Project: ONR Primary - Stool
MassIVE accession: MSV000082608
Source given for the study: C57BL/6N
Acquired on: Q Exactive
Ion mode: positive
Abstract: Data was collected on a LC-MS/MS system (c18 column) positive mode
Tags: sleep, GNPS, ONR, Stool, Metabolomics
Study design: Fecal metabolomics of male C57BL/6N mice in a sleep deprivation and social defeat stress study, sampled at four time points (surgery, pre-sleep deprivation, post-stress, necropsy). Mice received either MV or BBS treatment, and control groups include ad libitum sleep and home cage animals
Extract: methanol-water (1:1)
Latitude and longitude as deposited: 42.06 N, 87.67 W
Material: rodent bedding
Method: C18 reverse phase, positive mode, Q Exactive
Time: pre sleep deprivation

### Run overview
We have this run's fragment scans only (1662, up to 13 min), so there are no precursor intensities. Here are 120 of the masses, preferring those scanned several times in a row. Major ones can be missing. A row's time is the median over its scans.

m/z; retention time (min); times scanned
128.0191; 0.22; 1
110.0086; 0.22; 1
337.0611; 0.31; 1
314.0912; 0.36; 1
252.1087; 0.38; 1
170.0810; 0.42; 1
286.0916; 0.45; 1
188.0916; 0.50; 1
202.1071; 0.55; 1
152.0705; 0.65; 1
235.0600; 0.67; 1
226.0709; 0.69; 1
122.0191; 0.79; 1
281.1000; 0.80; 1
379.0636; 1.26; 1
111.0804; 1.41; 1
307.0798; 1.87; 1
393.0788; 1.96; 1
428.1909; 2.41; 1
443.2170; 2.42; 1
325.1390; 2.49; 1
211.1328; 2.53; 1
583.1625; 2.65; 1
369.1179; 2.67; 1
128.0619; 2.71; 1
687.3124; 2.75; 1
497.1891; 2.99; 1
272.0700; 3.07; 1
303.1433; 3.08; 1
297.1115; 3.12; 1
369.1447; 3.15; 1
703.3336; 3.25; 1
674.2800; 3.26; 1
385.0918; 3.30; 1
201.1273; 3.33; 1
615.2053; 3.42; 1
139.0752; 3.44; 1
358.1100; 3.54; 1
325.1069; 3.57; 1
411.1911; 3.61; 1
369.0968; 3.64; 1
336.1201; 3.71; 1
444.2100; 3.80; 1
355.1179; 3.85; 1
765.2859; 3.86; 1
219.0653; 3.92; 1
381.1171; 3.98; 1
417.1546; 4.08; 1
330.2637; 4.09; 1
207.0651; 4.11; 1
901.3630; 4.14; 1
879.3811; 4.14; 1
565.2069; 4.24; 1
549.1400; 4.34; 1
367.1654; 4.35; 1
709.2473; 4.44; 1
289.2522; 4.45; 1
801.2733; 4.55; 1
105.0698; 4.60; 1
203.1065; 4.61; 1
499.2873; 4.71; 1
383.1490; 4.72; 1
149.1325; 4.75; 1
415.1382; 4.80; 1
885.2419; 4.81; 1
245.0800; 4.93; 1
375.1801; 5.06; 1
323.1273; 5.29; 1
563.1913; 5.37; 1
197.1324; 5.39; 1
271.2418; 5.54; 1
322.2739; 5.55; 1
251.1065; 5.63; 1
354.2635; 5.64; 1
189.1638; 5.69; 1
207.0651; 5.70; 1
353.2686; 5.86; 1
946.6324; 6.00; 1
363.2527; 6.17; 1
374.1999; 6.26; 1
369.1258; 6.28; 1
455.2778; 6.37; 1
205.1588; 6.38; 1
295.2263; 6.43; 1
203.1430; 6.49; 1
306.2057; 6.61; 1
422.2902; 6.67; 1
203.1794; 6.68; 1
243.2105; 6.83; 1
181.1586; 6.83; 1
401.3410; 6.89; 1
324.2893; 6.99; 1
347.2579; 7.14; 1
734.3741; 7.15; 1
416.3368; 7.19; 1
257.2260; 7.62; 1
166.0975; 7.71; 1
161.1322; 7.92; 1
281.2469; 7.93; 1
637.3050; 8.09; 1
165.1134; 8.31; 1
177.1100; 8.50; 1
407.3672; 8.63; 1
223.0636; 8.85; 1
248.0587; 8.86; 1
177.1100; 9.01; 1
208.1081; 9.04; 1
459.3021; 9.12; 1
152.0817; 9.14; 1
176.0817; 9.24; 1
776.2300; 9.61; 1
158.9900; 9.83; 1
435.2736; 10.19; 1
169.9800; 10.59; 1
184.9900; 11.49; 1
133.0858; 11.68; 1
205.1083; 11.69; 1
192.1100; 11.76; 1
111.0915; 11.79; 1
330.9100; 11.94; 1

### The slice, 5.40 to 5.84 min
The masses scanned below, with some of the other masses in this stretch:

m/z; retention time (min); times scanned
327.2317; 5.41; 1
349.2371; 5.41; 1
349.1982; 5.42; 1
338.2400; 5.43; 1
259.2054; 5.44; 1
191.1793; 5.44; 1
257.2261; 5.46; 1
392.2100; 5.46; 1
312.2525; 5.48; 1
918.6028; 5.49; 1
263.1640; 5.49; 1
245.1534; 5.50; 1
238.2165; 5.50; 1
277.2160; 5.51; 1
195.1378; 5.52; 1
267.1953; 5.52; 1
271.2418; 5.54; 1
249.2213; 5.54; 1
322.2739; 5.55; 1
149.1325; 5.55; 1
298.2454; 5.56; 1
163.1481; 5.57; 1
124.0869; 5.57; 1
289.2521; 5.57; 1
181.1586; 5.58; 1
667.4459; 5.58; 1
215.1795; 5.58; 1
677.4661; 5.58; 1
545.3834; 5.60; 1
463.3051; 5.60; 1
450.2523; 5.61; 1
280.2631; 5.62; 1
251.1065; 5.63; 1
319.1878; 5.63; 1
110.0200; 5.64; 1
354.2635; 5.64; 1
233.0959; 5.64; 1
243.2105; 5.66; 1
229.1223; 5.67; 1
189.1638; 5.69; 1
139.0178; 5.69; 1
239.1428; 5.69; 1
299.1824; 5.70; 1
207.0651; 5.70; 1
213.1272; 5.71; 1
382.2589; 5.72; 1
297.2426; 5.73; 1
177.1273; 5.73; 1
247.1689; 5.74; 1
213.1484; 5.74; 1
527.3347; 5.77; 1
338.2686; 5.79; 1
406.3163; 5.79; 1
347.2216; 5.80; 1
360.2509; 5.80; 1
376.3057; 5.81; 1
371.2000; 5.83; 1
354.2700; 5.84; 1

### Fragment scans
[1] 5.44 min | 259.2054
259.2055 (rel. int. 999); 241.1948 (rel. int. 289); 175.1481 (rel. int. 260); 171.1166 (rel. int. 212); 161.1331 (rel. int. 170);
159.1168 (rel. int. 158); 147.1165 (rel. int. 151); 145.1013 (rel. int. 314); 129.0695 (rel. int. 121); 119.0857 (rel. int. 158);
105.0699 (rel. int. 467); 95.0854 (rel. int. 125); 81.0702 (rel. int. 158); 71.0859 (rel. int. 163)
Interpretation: Composition C18H27O+; not identified further. Estimated probability 1.00.
Assigned peaks: 71.0859 = C5H11+ loss of C13H16O; 81.0702 = C6H9+ loss of C12H18O; 95.0854 = C7H11+ loss of C11H16O; 105.0699 = C8H9+ loss of C10H18O; 119.0857 = C9H11+ loss of C9H16O; 129.0695 = C10H9+ loss of C8H18O; 145.1013 = C11H13+ loss of C7H14O; 147.1165 = C11H15+ loss of C7H12O; 159.1168 = C12H15+ loss of C6H12O; 161.1331 = C12H17+ loss of C6H10O; 171.1166 = C13H15+ loss of C5H12O; 175.1481 = C13H19+ loss of C5H8O; 241.1948 = C18H25+ loss of H2O; 259.2055 = C18H27O+ precursor

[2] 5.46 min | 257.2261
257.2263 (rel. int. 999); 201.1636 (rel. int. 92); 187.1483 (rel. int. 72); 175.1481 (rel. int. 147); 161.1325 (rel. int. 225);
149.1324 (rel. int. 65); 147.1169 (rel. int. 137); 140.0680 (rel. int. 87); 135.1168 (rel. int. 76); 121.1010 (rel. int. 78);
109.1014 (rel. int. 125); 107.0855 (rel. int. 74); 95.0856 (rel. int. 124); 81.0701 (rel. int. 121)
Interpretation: Composition C19H29+; not identified further. Estimated probability 1.00.
Assigned peaks: 81.0701 = C6H9+ loss of C13H20; 95.0856 = C7H11+ loss of C12H18; 107.0855 = C8H11+ loss of C11H18; 109.1014 = C8H13+ loss of C11H16; 121.1010 = C9H13+ loss of C10H16; 135.1168 = C10H15+ loss of C9H14; 147.1169 = C11H15+ loss of C8H14; 149.1324 = C11H17+ loss of C8H12; 161.1325 = C12H17+ loss of C7H12; 175.1481 = C13H19+ loss of C6H10; 187.1483 = C14H19+ loss of C5H10; 201.1636 = C15H21+ loss of C4H8; 257.2263 = C19H29+ precursor

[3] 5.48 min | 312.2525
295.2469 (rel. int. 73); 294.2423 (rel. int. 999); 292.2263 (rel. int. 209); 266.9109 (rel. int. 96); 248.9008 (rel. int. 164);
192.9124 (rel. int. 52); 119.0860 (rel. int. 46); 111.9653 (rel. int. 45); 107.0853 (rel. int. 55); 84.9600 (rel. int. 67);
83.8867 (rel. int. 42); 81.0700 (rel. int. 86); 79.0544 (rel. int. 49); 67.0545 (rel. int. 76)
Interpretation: Ion C18H34NO3+, likely [M+H]+ of C18H33NO3; structure open. Estimated probability 0.77.
Assigned peaks: 67.0545 = C5H7+; 79.0544 = C6H7+; 81.0700 = C6H9+; 107.0853 = C8H11+; 119.0860 = C9H11+; 294.2423 = C18H32NO2+ loss of H2O

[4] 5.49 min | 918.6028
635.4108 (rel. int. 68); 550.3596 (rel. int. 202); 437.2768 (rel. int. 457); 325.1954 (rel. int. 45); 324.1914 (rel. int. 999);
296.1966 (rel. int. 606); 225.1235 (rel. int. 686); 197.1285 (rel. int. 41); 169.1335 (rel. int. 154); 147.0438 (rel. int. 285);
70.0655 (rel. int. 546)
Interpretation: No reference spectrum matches. Formula: undetermined. Low-mass fragments fit 169.1335 C9H17N2O+, 70.0655 C4H8N+.

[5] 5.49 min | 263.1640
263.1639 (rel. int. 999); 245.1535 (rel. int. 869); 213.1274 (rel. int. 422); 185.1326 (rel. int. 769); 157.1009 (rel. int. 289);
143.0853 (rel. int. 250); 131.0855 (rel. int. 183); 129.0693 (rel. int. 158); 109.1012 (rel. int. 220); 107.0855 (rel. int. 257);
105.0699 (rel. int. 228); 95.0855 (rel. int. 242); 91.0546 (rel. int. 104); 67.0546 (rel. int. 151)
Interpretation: Composition C16H23O3+; not identified further. Estimated probability 1.00.
Assigned peaks: 67.0546 = C5H7+ loss of C11H16O3; 91.0546 = C7H7+ loss of C9H16O3; 95.0855 = C7H11+ loss of C9H12O3; 105.0699 = C8H9+ loss of C8H14O3; 107.0855 = C8H11+ loss of C8H12O3; 109.1012 = C8H13+ loss of C8H10O3; 129.0693 = C10H9+ loss of C6H14O3; 131.0855 = C10H11+ loss of C6H12O3; 143.0853 = C11H11+ loss of C5H12O3; 157.1009 = C12H13+ loss of C4H10O3; 185.1326 = C14H17+ loss of C2H6O3; 213.1274 = C15H17O+; 245.1535 = C16H21O2+ loss of H2O; 263.1639 = C16H23O3+ precursor
Structure candidates for C16H24O4 [M+H-H2O]+, most likely first: CC1CCCC=CC2CC(O)CC2C(O)C=CC(=O)O1 (0.20); not listed (0.80)

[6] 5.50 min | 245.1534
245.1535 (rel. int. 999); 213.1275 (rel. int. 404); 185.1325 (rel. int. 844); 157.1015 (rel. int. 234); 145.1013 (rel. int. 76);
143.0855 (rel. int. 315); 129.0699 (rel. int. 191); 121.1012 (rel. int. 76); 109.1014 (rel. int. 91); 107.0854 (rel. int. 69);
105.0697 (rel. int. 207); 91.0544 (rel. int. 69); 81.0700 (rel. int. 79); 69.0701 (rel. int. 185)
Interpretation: Composition C16H21O2+; not identified further. Estimated probability 1.00.
Assigned peaks: 69.0701 = C5H9+ loss of C11H12O2; 81.0700 = C6H9+ loss of C10H12O2; 91.0544 = C7H7+ loss of C9H14O2; 105.0697 = C8H9+ loss of C8H12O2; 107.0854 = C8H11+ loss of C8H10O2; 109.1014 = C8H13+ loss of C8H8O2; 121.1012 = C9H13+ loss of C7H8O2; 129.0699 = C10H9+ loss of C6H12O2; 143.0855 = C11H11+ loss of C5H10O2; 145.1013 = C11H13+ loss of C5H8O2; 157.1015 = C12H13+ loss of C4H8O2; 185.1325 = C14H17+ loss of C2H4O2; 213.1275 = C15H17O+ loss of CH4O; 245.1535 = C16H21O2+ precursor

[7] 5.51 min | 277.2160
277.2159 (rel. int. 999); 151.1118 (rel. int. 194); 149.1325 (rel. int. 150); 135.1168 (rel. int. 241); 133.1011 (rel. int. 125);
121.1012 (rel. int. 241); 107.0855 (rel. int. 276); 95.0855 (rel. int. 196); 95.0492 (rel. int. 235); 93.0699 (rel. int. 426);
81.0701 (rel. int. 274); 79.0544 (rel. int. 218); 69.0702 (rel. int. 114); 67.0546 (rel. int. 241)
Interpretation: Composition C18H29O2+; not identified further. Estimated probability 1.00.
Assigned peaks: 67.0546 = C5H7+; 69.0702 = C5H9+; 79.0544 = C6H7+ loss of C12H22O2; 81.0701 = C6H9+ loss of C12H20O2; 93.0699 = C7H9+ loss of C11H20O2; 95.0492 = C6H7O+ loss of C12H22O; 95.0855 = C7H11+ loss of C11H18O2; 107.0855 = C8H11+ loss of C10H18O2; 121.1012 = C9H13+ loss of C9H16O2; 133.1011 = C10H13+ loss of C8H16O2; 135.1168 = C10H15+ loss of C8H14O2; 149.1325 = C11H17+ loss of C7H12O2; 151.1118 = C10H15O+ loss of C8H14O; 277.2159 = C18H29O2+ precursor

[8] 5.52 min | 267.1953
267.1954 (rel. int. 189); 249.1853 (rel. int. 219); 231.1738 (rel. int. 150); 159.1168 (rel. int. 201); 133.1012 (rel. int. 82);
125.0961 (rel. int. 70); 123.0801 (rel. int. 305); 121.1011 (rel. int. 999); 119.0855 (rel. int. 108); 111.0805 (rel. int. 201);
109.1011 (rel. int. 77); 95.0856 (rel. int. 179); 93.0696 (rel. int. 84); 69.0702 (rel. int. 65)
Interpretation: Composition C16H27O3+; not identified further. Estimated probability 0.99.
Assigned peaks: 69.0702 = C5H9+ loss of C11H18O3; 93.0696 = C7H9+ loss of C9H18O3; 95.0856 = C7H11+ loss of C9H16O3; 109.1011 = C8H13+ loss of C8H14O3; 111.0805 = C7H11O+ loss of C9H16O2; 119.0855 = C9H11+ loss of C7H16O3; 121.1011 = C9H13+ loss of C7H14O3; 123.0801 = C8H11O+ loss of C8H16O2; 125.0961 = C8H13O+ loss of C8H14O2; 133.1012 = C10H13+ loss of C6H14O3; 231.1738 = C16H23O+ loss of 2 H2O; 249.1853 = C16H25O2+ loss of H2O; 267.1954 = C16H27O3+ precursor

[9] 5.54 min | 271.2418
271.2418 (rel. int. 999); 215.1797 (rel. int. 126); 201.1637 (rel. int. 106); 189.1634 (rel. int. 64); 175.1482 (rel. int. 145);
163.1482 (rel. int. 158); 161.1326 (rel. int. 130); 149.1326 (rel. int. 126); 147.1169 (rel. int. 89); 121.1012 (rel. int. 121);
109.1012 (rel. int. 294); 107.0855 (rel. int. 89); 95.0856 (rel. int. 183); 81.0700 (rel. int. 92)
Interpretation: Composition C20H31+; not identified further. Estimated probability 1.00.
Assigned peaks: 81.0700 = C6H9+ loss of C14H22; 95.0856 = C7H11+ loss of C13H20; 107.0855 = C8H11+ loss of C12H20; 109.1012 = C8H13+ loss of C12H18; 121.1012 = C9H13+ loss of C11H18; 147.1169 = C11H15+ loss of C9H16; 149.1326 = C11H17+ loss of C9H14; 161.1326 = C12H17+ loss of C8H14; 163.1482 = C12H19+ loss of C8H12; 175.1482 = C13H19+ loss of C7H12; 189.1634 = C14H21+ loss of C6H10; 201.1637 = C15H21+ loss of C5H10; 215.1797 = C16H23+ loss of C4H8; 271.2418 = C20H31+ precursor

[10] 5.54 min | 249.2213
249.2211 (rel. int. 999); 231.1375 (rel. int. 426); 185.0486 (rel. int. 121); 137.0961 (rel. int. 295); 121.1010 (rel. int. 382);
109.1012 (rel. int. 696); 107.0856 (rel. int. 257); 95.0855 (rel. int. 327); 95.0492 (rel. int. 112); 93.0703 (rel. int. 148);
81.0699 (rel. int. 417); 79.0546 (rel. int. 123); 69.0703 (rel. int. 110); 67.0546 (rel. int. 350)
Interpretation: Composition C17H29O+; not identified further. Estimated probability 1.00.
Assigned peaks: 67.0546 = C5H7+ loss of C12H22O; 69.0703 = C5H9+ loss of C12H20O; 79.0546 = C6H7+ loss of C11H22O; 81.0699 = C6H9+ loss of C11H20O; 93.0703 = C7H9+ loss of C10H20O; 95.0492 = C6H7O+ loss of C11H22; 95.0855 = C7H11+ loss of C10H18O; 107.0856 = C8H11+ loss of C9H18O; 109.1012 = C8H13+ loss of C9H16O; 121.1010 = C9H13+ loss of C8H16O; 137.0961 = C9H13O+ loss of C8H16; 249.2211 = C17H29O+ precursor

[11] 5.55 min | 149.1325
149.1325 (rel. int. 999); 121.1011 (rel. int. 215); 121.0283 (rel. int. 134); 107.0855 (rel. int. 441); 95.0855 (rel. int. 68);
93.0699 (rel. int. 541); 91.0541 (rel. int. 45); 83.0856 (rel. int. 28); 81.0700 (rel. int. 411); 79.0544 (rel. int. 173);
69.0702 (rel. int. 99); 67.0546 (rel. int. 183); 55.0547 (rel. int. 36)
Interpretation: Composition C11H17+; not identified further. Estimated probability 1.00.
Assigned peaks: 55.0547 = C4H7+ loss of C7H10; 67.0546 = C5H7+ loss of C6H10; 69.0702 = C5H9+ loss of C6H8; 79.0544 = C6H7+ loss of C5H10; 81.0700 = C6H9+ loss of C5H8; 83.0856 = C6H11+ loss of C5H6; 91.0541 = C7H7+ loss of C4H10; 93.0699 = C7H9+ loss of C4H8; 95.0855 = C7H11+ loss of C4H6; 107.0855 = C8H11+ loss of C3H6; 121.1011 = C9H13+ loss of C2H4; 149.1325 = C11H17+ precursor

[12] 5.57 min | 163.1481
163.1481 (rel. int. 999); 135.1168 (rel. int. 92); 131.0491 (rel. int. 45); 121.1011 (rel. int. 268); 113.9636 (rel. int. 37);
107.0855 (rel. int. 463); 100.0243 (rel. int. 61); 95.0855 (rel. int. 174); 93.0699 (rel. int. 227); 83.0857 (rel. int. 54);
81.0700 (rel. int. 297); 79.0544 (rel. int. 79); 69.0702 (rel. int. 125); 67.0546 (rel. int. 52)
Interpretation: Composition C12H19+; not identified further. Estimated probability 0.99.
Assigned peaks: 67.0546 = C5H7+ loss of C7H12; 69.0702 = C5H9+ loss of C7H10; 79.0544 = C6H7+ loss of C6H12; 81.0700 = C6H9+ loss of C6H10; 83.0857 = C6H11+ loss of C6H8; 93.0699 = C7H9+ loss of C5H10; 95.0855 = C7H11+ loss of C5H8; 107.0855 = C8H11+ loss of C4H8; 121.1011 = C9H13+ loss of C3H6; 135.1168 = C10H15+ loss of C2H4; 163.1481 = C12H19+ precursor

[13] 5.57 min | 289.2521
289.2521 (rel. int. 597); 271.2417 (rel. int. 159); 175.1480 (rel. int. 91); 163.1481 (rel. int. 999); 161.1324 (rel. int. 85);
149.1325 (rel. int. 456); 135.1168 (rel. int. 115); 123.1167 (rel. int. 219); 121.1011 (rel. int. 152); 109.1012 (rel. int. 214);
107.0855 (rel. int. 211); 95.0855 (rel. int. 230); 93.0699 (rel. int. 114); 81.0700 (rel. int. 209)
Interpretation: Composition C20H33O+; not identified further. Estimated probability 1.00.
Assigned peaks: 81.0700 = C6H9+; 93.0699 = C7H9+ loss of C13H24O; 95.0855 = C7H11+ loss of C13H22O; 107.0855 = C8H11+ loss of C12H22O; 109.1012 = C8H13+ loss of C12H20O; 121.1011 = C9H13+ loss of C11H20O; 123.1167 = C9H15+ loss of C11H18O; 135.1168 = C10H15+ loss of C10H18O; 149.1325 = C11H17+ loss of C9H16O; 161.1324 = C12H17+ loss of C8H16O; 163.1481 = C12H19+ loss of C8H14O; 175.1480 = C13H19+ loss of C7H14O; 271.2417 = C20H31+ loss of H2O; 289.2521 = C20H33O+ precursor

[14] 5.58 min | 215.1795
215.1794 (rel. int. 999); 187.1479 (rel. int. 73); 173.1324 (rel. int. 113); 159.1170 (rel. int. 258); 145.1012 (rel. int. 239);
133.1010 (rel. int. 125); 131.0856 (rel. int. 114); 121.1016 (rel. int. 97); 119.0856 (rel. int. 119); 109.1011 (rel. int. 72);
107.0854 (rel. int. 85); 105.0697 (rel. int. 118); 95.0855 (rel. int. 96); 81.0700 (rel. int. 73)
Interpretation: Composition C16H23+; not identified further. Estimated probability 1.00.
Assigned peaks: 81.0700 = C6H9+ loss of C10H14; 95.0855 = C7H11+ loss of C9H12; 105.0697 = C8H9+ loss of C8H14; 107.0854 = C8H11+ loss of C8H12; 109.1011 = C8H13+ loss of C8H10; 119.0856 = C9H11+ loss of C7H12; 121.1016 = C9H13+ loss of C7H10; 131.0856 = C10H11+ loss of C6H12; 133.1010 = C10H13+ loss of C6H10; 145.1012 = C11H13+ loss of C5H10; 159.1170 = C12H15+ loss of C4H8; 173.1324 = C13H17+ loss of C3H6; 187.1479 = C14H19+ loss of C2H4; 215.1794 = C16H23+ precursor

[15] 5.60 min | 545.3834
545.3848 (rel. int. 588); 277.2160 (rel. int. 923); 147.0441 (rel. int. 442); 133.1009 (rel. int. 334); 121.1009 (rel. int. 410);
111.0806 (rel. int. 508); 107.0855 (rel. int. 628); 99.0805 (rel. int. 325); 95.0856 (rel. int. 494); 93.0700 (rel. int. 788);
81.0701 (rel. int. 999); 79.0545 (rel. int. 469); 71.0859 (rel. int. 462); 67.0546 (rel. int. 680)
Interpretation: Composition C33H53O6+; not identified further. Estimated probability 0.91.
Assigned peaks: 67.0546 = C5H7+; 71.0859 = C5H11+; 79.0545 = C6H7+; 81.0701 = C6H9+; 93.0700 = C7H9+; 95.0856 = C7H11+; 99.0805 = C6H11O+; 107.0855 = C8H11+; 111.0806 = C7H11O+; 121.1009 = C9H13+; 133.1009 = C10H13+; 147.0441 = C9H7O2+; 277.2160 = C18H29O2+; 545.3848 = C33H53O6+ precursor

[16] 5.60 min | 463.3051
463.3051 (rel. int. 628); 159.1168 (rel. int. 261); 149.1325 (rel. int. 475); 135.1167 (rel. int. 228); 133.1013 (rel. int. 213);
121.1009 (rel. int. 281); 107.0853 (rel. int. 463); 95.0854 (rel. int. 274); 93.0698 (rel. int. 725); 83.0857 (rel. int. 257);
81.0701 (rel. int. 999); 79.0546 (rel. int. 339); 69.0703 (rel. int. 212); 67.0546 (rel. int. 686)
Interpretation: Composition C27H43O6+; not identified further. Estimated probability 0.95.
Assigned peaks: 67.0546 = C5H7+; 69.0703 = C5H9+; 79.0546 = C6H7+; 81.0701 = C6H9+; 83.0857 = C6H11+; 93.0698 = C7H9+; 95.0854 = C7H11+; 107.0853 = C8H11+; 121.1009 = C9H13+; 133.1013 = C10H13+; 135.1167 = C10H15+; 149.1325 = C11H17+; 159.1168 = C12H15+; 463.3051 = C27H43O6+ precursor

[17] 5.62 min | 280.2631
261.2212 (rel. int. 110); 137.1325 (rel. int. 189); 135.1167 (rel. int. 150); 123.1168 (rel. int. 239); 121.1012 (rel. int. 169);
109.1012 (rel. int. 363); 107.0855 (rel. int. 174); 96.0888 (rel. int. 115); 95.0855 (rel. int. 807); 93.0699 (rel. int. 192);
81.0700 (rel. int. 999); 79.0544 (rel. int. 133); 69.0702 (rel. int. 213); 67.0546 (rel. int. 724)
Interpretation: Composition C18H34NO+; not identified further. Estimated probability 0.95.
Assigned peaks: 67.0546 = C5H7+; 69.0702 = C5H9+; 79.0544 = C6H7+; 81.0700 = C6H9+ loss of C12H25NO; 93.0699 = C7H9+ loss of C11H25NO; 95.0855 = C7H11+ loss of C11H23NO; 107.0855 = C8H11+ loss of C10H23NO; 109.1012 = C8H13+ loss of C10H21NO; 121.1012 = C9H13+ loss of C9H21NO; 123.1168 = C9H15+ loss of C9H19NO; 135.1167 = C10H15+ loss of C8H19NO; 137.1325 = C10H17+ loss of C8H17NO

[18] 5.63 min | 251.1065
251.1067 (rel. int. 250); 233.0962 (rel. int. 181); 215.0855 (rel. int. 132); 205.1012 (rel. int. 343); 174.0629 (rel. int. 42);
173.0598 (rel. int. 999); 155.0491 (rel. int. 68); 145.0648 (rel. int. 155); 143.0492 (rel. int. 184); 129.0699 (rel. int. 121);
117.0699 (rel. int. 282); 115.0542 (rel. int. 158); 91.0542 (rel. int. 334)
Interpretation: Ion C17H15O2+, likely [M+H]+ of C17H14O2; structure open. Estimated probability 0.99.
Assigned peaks: 91.0542 = C7H7+ loss of C10H8O2; 115.0542 = C9H7+ loss of C8H8O2; 117.0699 = C9H9+ loss of C8H6O2; 129.0699 = C10H9+ loss of C7H6O2; 143.0492 = C10H7O+ loss of C7H8O; 145.0648 = C10H9O+ loss of C7H6O; 155.0491 = C11H7O+ loss of C6H8O; 173.0598 = C11H9O2+ loss of C6H6; 205.1012 = C16H13+ loss of CH2O2; 215.0855 = C17H11+ loss of 2 H2O; 233.0962 = C17H13O+ loss of H2O; 251.1067 = C17H15O2+ precursor
Structure candidates for C17H14O2 [M+H]+, most likely first: Ralfuranone L, O=C1OCC(c2ccccc2)=C1Cc1ccccc1 (0.30); gymnoascolide A, O=C1OCC(Cc2ccccc2)=C1c1ccccc1 (0.09); 4-benzyl-2-phenyl-2H-furan-5-one, O=C1OC(c2ccccc2)C=C1Cc1ccccc1 (0.04); not listed (0.57)

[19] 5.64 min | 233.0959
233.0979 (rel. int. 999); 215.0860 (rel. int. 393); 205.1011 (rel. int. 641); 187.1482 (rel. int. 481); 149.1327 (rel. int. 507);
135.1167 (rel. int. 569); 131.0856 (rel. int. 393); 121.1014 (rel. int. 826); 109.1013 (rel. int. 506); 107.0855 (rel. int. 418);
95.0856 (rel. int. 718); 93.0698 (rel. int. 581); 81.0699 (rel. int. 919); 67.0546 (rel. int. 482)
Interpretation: Best ion formula, uncertain: C17H13O+.

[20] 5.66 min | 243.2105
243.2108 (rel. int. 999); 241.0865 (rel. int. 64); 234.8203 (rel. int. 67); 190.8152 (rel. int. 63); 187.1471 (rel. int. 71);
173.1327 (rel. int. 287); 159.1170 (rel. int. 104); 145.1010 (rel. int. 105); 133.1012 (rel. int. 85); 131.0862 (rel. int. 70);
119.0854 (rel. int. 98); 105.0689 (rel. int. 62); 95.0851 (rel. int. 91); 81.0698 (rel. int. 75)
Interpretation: Composition C18H27+; not identified further. Estimated probability 0.98.
Assigned peaks: 81.0698 = C6H9+ loss of C12H18; 95.0851 = C7H11+ loss of C11H16; 105.0689 = C8H9+ loss of C10H18; 119.0854 = C9H11+ loss of C9H16; 131.0862 = C10H11+ loss of C8H16; 133.1012 = C10H13+ loss of C8H14; 145.1010 = C11H13+ loss of C7H14; 159.1170 = C12H15+ loss of C6H12; 173.1327 = C13H17+ loss of C5H10; 187.1471 = C14H19+ loss of C4H8; 243.2108 = C18H27+ precursor

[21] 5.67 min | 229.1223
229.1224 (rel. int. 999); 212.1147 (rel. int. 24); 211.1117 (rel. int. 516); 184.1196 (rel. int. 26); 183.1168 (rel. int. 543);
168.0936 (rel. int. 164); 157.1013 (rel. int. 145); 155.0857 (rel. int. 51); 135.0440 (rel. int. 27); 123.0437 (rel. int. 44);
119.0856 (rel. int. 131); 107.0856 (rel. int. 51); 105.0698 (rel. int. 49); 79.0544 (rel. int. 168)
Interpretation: Composition C15H17O2+; not identified further. Estimated probability 1.00.
Assigned peaks: 79.0544 = C6H7+ loss of C9H10O2; 105.0698 = C8H9+ loss of C7H8O2; 107.0856 = C8H11+ loss of C7H6O2; 119.0856 = C9H11+ loss of C6H6O2; 123.0437 = C7H7O2+ loss of C8H10; 135.0440 = C8H7O2+ loss of C7H10; 155.0857 = C12H11+ loss of C3H6O2; 157.1013 = C12H13+ loss of C3H4O2; 168.0936 = C13H12+•; 183.1168 = C14H15+ loss of CH2O2; 211.1117 = C15H15O+ loss of H2O; 229.1224 = C15H17O2+ precursor

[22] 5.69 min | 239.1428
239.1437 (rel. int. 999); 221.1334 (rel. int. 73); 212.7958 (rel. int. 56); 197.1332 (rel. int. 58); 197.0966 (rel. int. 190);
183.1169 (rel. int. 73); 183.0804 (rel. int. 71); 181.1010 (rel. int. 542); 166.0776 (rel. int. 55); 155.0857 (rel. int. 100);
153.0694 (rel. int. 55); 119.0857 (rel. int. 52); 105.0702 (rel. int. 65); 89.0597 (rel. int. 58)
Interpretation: Composition C17H19O+; not identified further. Estimated probability 0.96.
Assigned peaks: 105.0702 = C8H9+ loss of C9H10O; 119.0857 = C9H11+ loss of C8H8O; 153.0694 = C12H9+ loss of C5H10O; 155.0857 = C12H11+ loss of C5H8O; 166.0776 = C13H10+•; 181.1010 = C14H13+ loss of C3H6O; 183.0804 = C13H11O+ loss of C4H8; 183.1169 = C14H15+ loss of C3H4O; 197.0966 = C14H13O+ loss of C3H6; 197.1332 = C15H17+ loss of C2H2O; 221.1334 = C17H17+ loss of H2O; 239.1437 = C17H19O+ precursor

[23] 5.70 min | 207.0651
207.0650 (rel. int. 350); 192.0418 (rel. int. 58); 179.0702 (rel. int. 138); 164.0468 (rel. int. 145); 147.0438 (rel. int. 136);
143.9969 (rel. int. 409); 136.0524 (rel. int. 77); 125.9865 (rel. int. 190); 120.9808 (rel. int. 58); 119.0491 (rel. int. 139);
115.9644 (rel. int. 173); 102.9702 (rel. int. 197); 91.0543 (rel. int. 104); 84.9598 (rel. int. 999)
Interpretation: Best ion formula, uncertain: C11H11O4+. Much of the strong signal is not assigned to this ion.

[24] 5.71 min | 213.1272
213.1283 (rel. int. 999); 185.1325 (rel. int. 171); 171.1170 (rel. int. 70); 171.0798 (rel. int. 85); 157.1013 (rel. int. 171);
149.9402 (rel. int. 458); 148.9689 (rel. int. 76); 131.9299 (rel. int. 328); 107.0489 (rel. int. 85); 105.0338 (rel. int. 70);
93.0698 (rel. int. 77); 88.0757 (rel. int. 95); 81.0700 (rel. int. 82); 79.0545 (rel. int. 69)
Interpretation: Best ion formula, uncertain: C15H17O+. Estimated probability 0.62.
Assigned peaks: 79.0545 = C6H7+ loss of C9H10O; 81.0700 = C6H9+ loss of C9H8O; 93.0698 = C7H9+ loss of C8H8O; 105.0338 = C7H5O+ loss of C8H12; 107.0489 = C7H7O+ loss of C8H10; 157.1013 = C12H13+ loss of C3H4O; 171.0798 = C12H11O+ loss of C3H6; 171.1170 = C13H15+ loss of C2H2O; 185.1325 = C14H17+ loss of CO; 213.1283 = C15H17O+ precursor

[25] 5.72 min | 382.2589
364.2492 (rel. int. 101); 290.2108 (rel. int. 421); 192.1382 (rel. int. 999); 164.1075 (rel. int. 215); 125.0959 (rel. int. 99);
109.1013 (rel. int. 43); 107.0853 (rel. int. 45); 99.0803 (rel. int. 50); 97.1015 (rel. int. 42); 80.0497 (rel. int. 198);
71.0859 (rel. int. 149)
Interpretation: Ion C21H36NO5+, likely [M+H]+ of C21H35NO5; structure open. Estimated probability 0.94.
Assigned peaks: 71.0859 = C5H11+; 80.0497 = C5H6N+; 97.1015 = C7H13+; 99.0803 = C6H11O+; 107.0853 = C8H11+; 109.1013 = C8H13+; 125.0959 = C8H13O+; 164.1075 = C10H14NO+; 192.1382 = C12H18NO+ loss of C9H18O4; 290.2108 = C18H28NO2+ loss of C3H8O3; 364.2492 = C21H34NO4+ loss of H2O

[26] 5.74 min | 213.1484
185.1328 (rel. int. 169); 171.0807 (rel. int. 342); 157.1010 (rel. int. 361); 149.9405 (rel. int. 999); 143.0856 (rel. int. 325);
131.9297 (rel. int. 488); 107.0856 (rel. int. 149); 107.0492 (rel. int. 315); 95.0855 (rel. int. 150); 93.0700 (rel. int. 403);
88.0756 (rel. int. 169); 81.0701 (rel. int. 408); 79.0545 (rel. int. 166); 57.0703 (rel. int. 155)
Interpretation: Composition C12H21O3+; not identified further. A better scan would help confirm this. Estimated probability 0.97.
Assigned peaks: 57.0703 = C4H9+ loss of C8H12O3; 79.0545 = C6H7+ loss of C6H14O3; 81.0701 = C6H9+ loss of C6H12O3; 93.0700 = C7H9+ loss of C5H12O3; 95.0855 = C7H11+ loss of C5H10O3; 107.0492 = C7H7O+; 107.0856 = C8H11+ loss of C4H10O3; 143.0856 = C11H11+
Structure candidates for C12H22O4 [M+H-H2O]+, most likely first: Dodecanedioic acid, O=C(O)CCCCCCCCCCC(=O)O (0.11); not listed (0.89)

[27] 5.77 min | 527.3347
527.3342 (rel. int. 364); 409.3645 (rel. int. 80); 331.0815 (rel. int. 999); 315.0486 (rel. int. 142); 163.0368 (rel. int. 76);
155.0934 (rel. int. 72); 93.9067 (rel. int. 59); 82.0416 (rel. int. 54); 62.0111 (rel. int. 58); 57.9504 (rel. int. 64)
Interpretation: Best ion formula, uncertain: C30H48NaO6+. Much of the strong signal is not assigned to this ion.

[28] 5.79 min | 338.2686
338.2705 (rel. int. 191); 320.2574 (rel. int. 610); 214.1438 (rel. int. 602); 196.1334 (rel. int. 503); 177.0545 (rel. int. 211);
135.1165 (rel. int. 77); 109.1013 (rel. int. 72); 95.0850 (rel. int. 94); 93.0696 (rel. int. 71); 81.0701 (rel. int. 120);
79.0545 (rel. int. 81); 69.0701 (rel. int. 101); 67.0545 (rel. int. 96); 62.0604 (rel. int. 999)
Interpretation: Tentatively the lipid NAE 18:3;O (C20H35NO3, [M+H]+). Estimated probability 0.68.
Assigned peaks: 62.0604 = C2H8NO+; 67.0545 = C5H7+; 69.0701 = C5H9+; 79.0545 = C6H7+; 81.0701 = C6H9+; 93.0696 = C7H9+; 95.0850 = C7H11+; 109.1013 = C8H13+; 135.1165 = C10H15+; 196.1334 = C11H18NO2+ loss of C9H18O; 214.1438 = C11H20NO3+ loss of C9H16; 320.2574 = C20H34NO2+ loss of H2O; 338.2705 = C20H36NO3+ precursor

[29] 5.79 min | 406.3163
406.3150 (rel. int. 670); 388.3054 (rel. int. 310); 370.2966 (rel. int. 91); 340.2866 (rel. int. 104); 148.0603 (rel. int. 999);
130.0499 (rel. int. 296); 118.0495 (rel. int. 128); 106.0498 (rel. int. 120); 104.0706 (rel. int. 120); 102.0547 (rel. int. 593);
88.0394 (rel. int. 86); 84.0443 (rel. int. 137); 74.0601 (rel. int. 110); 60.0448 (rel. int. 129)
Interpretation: Ion C21H44NO6+, likely [M+H]+ of C21H43NO6; structure open. Estimated probability 0.98.
Assigned peaks: 60.0448 = C2H6NO+; 74.0601 = C3H8NO+; 84.0443 = C4H6NO+; 88.0394 = C3H6NO2+; 102.0547 = C4H8NO2+; 104.0706 = C4H10NO2+; 106.0498 = C3H8NO3+; 118.0495 = C4H8NO3+; 130.0499 = C5H8NO3+; 148.0603 = C5H10NO4+; 388.3054 = C21H42NO5+ loss of H2O; 406.3150 = C21H44NO6+ precursor

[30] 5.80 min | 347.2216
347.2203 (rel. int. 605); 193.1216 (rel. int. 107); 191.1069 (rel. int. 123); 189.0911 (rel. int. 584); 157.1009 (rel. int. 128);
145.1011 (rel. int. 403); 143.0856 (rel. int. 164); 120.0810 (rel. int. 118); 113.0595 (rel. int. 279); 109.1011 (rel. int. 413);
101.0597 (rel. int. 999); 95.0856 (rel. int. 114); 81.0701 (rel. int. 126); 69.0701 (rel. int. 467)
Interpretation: Level 4: C21H30O4 | [M+H]+.
Assigned peaks: 69.0701 = C5H9+; 81.0701 = C6H9+; 95.0856 = C7H11+; 101.0597 = C5H9O2+; 109.1011 = C8H13+; 113.0595 = C6H9O2+; 143.0856 = C11H11+; 145.1011 = C11H13+; 157.1009 = C12H13+ loss of C9H18O4; 189.0911 = C12H13O2+ loss of C9H18O2; 191.1069 = C12H15O2+ loss of C9H16O2; 193.1216 = C12H17O2+ loss of C9H14O2; 347.2203 = C21H31O4+ precursor

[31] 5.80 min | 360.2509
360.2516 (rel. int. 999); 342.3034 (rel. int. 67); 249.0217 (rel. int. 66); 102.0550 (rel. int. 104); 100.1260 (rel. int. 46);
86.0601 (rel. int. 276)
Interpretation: Appears at about the same time as scan 28, and the two masses fit one molecule, C20H35NO3, as [M+H]+ there and [M+Na]+ here. Tentatively the lipid NAE 18:3;O (C20H35NO3, [M+Na]+). This ion alone may not settle the call. Estimated probability 0.66.
Assigned peaks: 86.0601 = C4H8NO+; 102.0550 = C4H8NO2+; 360.2516 = C20H35NNaO3+ precursor

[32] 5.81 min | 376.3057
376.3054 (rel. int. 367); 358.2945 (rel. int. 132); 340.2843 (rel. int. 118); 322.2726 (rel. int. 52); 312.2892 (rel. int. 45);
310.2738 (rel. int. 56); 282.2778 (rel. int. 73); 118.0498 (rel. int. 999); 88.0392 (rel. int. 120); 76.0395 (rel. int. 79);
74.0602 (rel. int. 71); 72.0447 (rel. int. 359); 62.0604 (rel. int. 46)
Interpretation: Ion C20H42NO5+, likely [M+H]+ of C20H41NO5; structure open. Estimated probability 0.99. Likely class: Carboxylic acids and derivatives.
Assigned peaks: 62.0604 = C2H8NO+; 72.0447 = C3H6NO+; 74.0602 = C3H8NO+; 76.0395 = C2H6NO2+; 88.0392 = C3H6NO2+; 118.0498 = C4H8NO3+; 310.2738 = C19H36NO2+; 312.2892 = C19H38NO2+ loss of CH2O2 + H2O; 340.2843 = C20H38NO3+ loss of 2 H2O; 358.2945 = C20H40NO4+ loss of H2O; 376.3054 = C20H42NO5+ precursor
Structure candidates for C20H41NO5 [M+H]+, most likely first: CCCCCCCCCCCCCCC(O)C(O)C(CO)NCC(=O)O (in silico) (0.19); not listed (0.81)

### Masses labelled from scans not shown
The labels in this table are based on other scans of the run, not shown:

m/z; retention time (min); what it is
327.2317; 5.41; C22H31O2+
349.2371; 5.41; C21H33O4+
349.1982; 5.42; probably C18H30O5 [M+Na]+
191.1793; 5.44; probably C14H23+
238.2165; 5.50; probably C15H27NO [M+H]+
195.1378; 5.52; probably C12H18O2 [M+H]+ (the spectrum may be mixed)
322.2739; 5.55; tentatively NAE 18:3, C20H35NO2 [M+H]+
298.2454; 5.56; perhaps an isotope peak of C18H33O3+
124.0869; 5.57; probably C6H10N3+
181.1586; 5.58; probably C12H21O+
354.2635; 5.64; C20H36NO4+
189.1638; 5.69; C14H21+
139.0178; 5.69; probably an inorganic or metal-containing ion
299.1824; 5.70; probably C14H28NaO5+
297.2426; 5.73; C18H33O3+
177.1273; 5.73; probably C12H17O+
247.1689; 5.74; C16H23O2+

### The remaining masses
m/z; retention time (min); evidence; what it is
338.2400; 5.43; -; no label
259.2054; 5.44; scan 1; C18H27O+
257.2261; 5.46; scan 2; C19H29+
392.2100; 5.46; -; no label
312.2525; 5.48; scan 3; probably C18H33NO3 [M+H]+
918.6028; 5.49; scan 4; no label
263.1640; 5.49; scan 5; C16H23O3+
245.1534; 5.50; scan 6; C16H21O2+
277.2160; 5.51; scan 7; C18H29O2+
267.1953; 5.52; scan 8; C16H27O3+
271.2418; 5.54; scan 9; C20H31+
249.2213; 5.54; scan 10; C17H29O+
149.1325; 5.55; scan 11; C11H17+
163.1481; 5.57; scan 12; C12H19+
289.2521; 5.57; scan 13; C20H33O+
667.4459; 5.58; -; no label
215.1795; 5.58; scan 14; C16H23+
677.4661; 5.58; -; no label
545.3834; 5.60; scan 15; C33H53O6+
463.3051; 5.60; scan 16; C27H43O6+
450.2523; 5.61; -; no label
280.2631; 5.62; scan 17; C18H34NO+
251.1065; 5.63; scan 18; probably C17H14O2 [M+H]+
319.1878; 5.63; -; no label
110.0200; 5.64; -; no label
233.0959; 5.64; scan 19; tentatively C17H13O+
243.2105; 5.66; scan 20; C18H27+
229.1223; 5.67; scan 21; C15H17O2+
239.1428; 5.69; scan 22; C17H19O+
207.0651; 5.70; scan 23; tentatively C11H11O4+ (the spectrum may be mixed)
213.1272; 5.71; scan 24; tentatively C15H17O+
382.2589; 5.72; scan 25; probably C21H35NO5 [M+H]+
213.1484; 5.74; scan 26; probably C12H21O3+
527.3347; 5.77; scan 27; tentatively C30H48NaO6+ (the spectrum may be mixed)
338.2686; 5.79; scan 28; tentatively NAE 18:3;O, C20H35NO3 [M+H]+
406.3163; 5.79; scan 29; probably C21H43NO6 [M+H]+
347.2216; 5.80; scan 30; probably C21H30O4 [M+H]+
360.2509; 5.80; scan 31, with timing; probably [M+Na]+ of the molecule that gives 338.2686 (tentatively NAE 18:3;O)
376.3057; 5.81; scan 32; probably C20H41NO5 [M+H]+
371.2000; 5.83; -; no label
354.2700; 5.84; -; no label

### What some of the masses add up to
- At 5.79 min, 2 masses probably come from one molecule, tentatively NAE 18:3;O (C20H35NO3): 338.2686 [M+H]+ and 360.2509 [M+Na]+.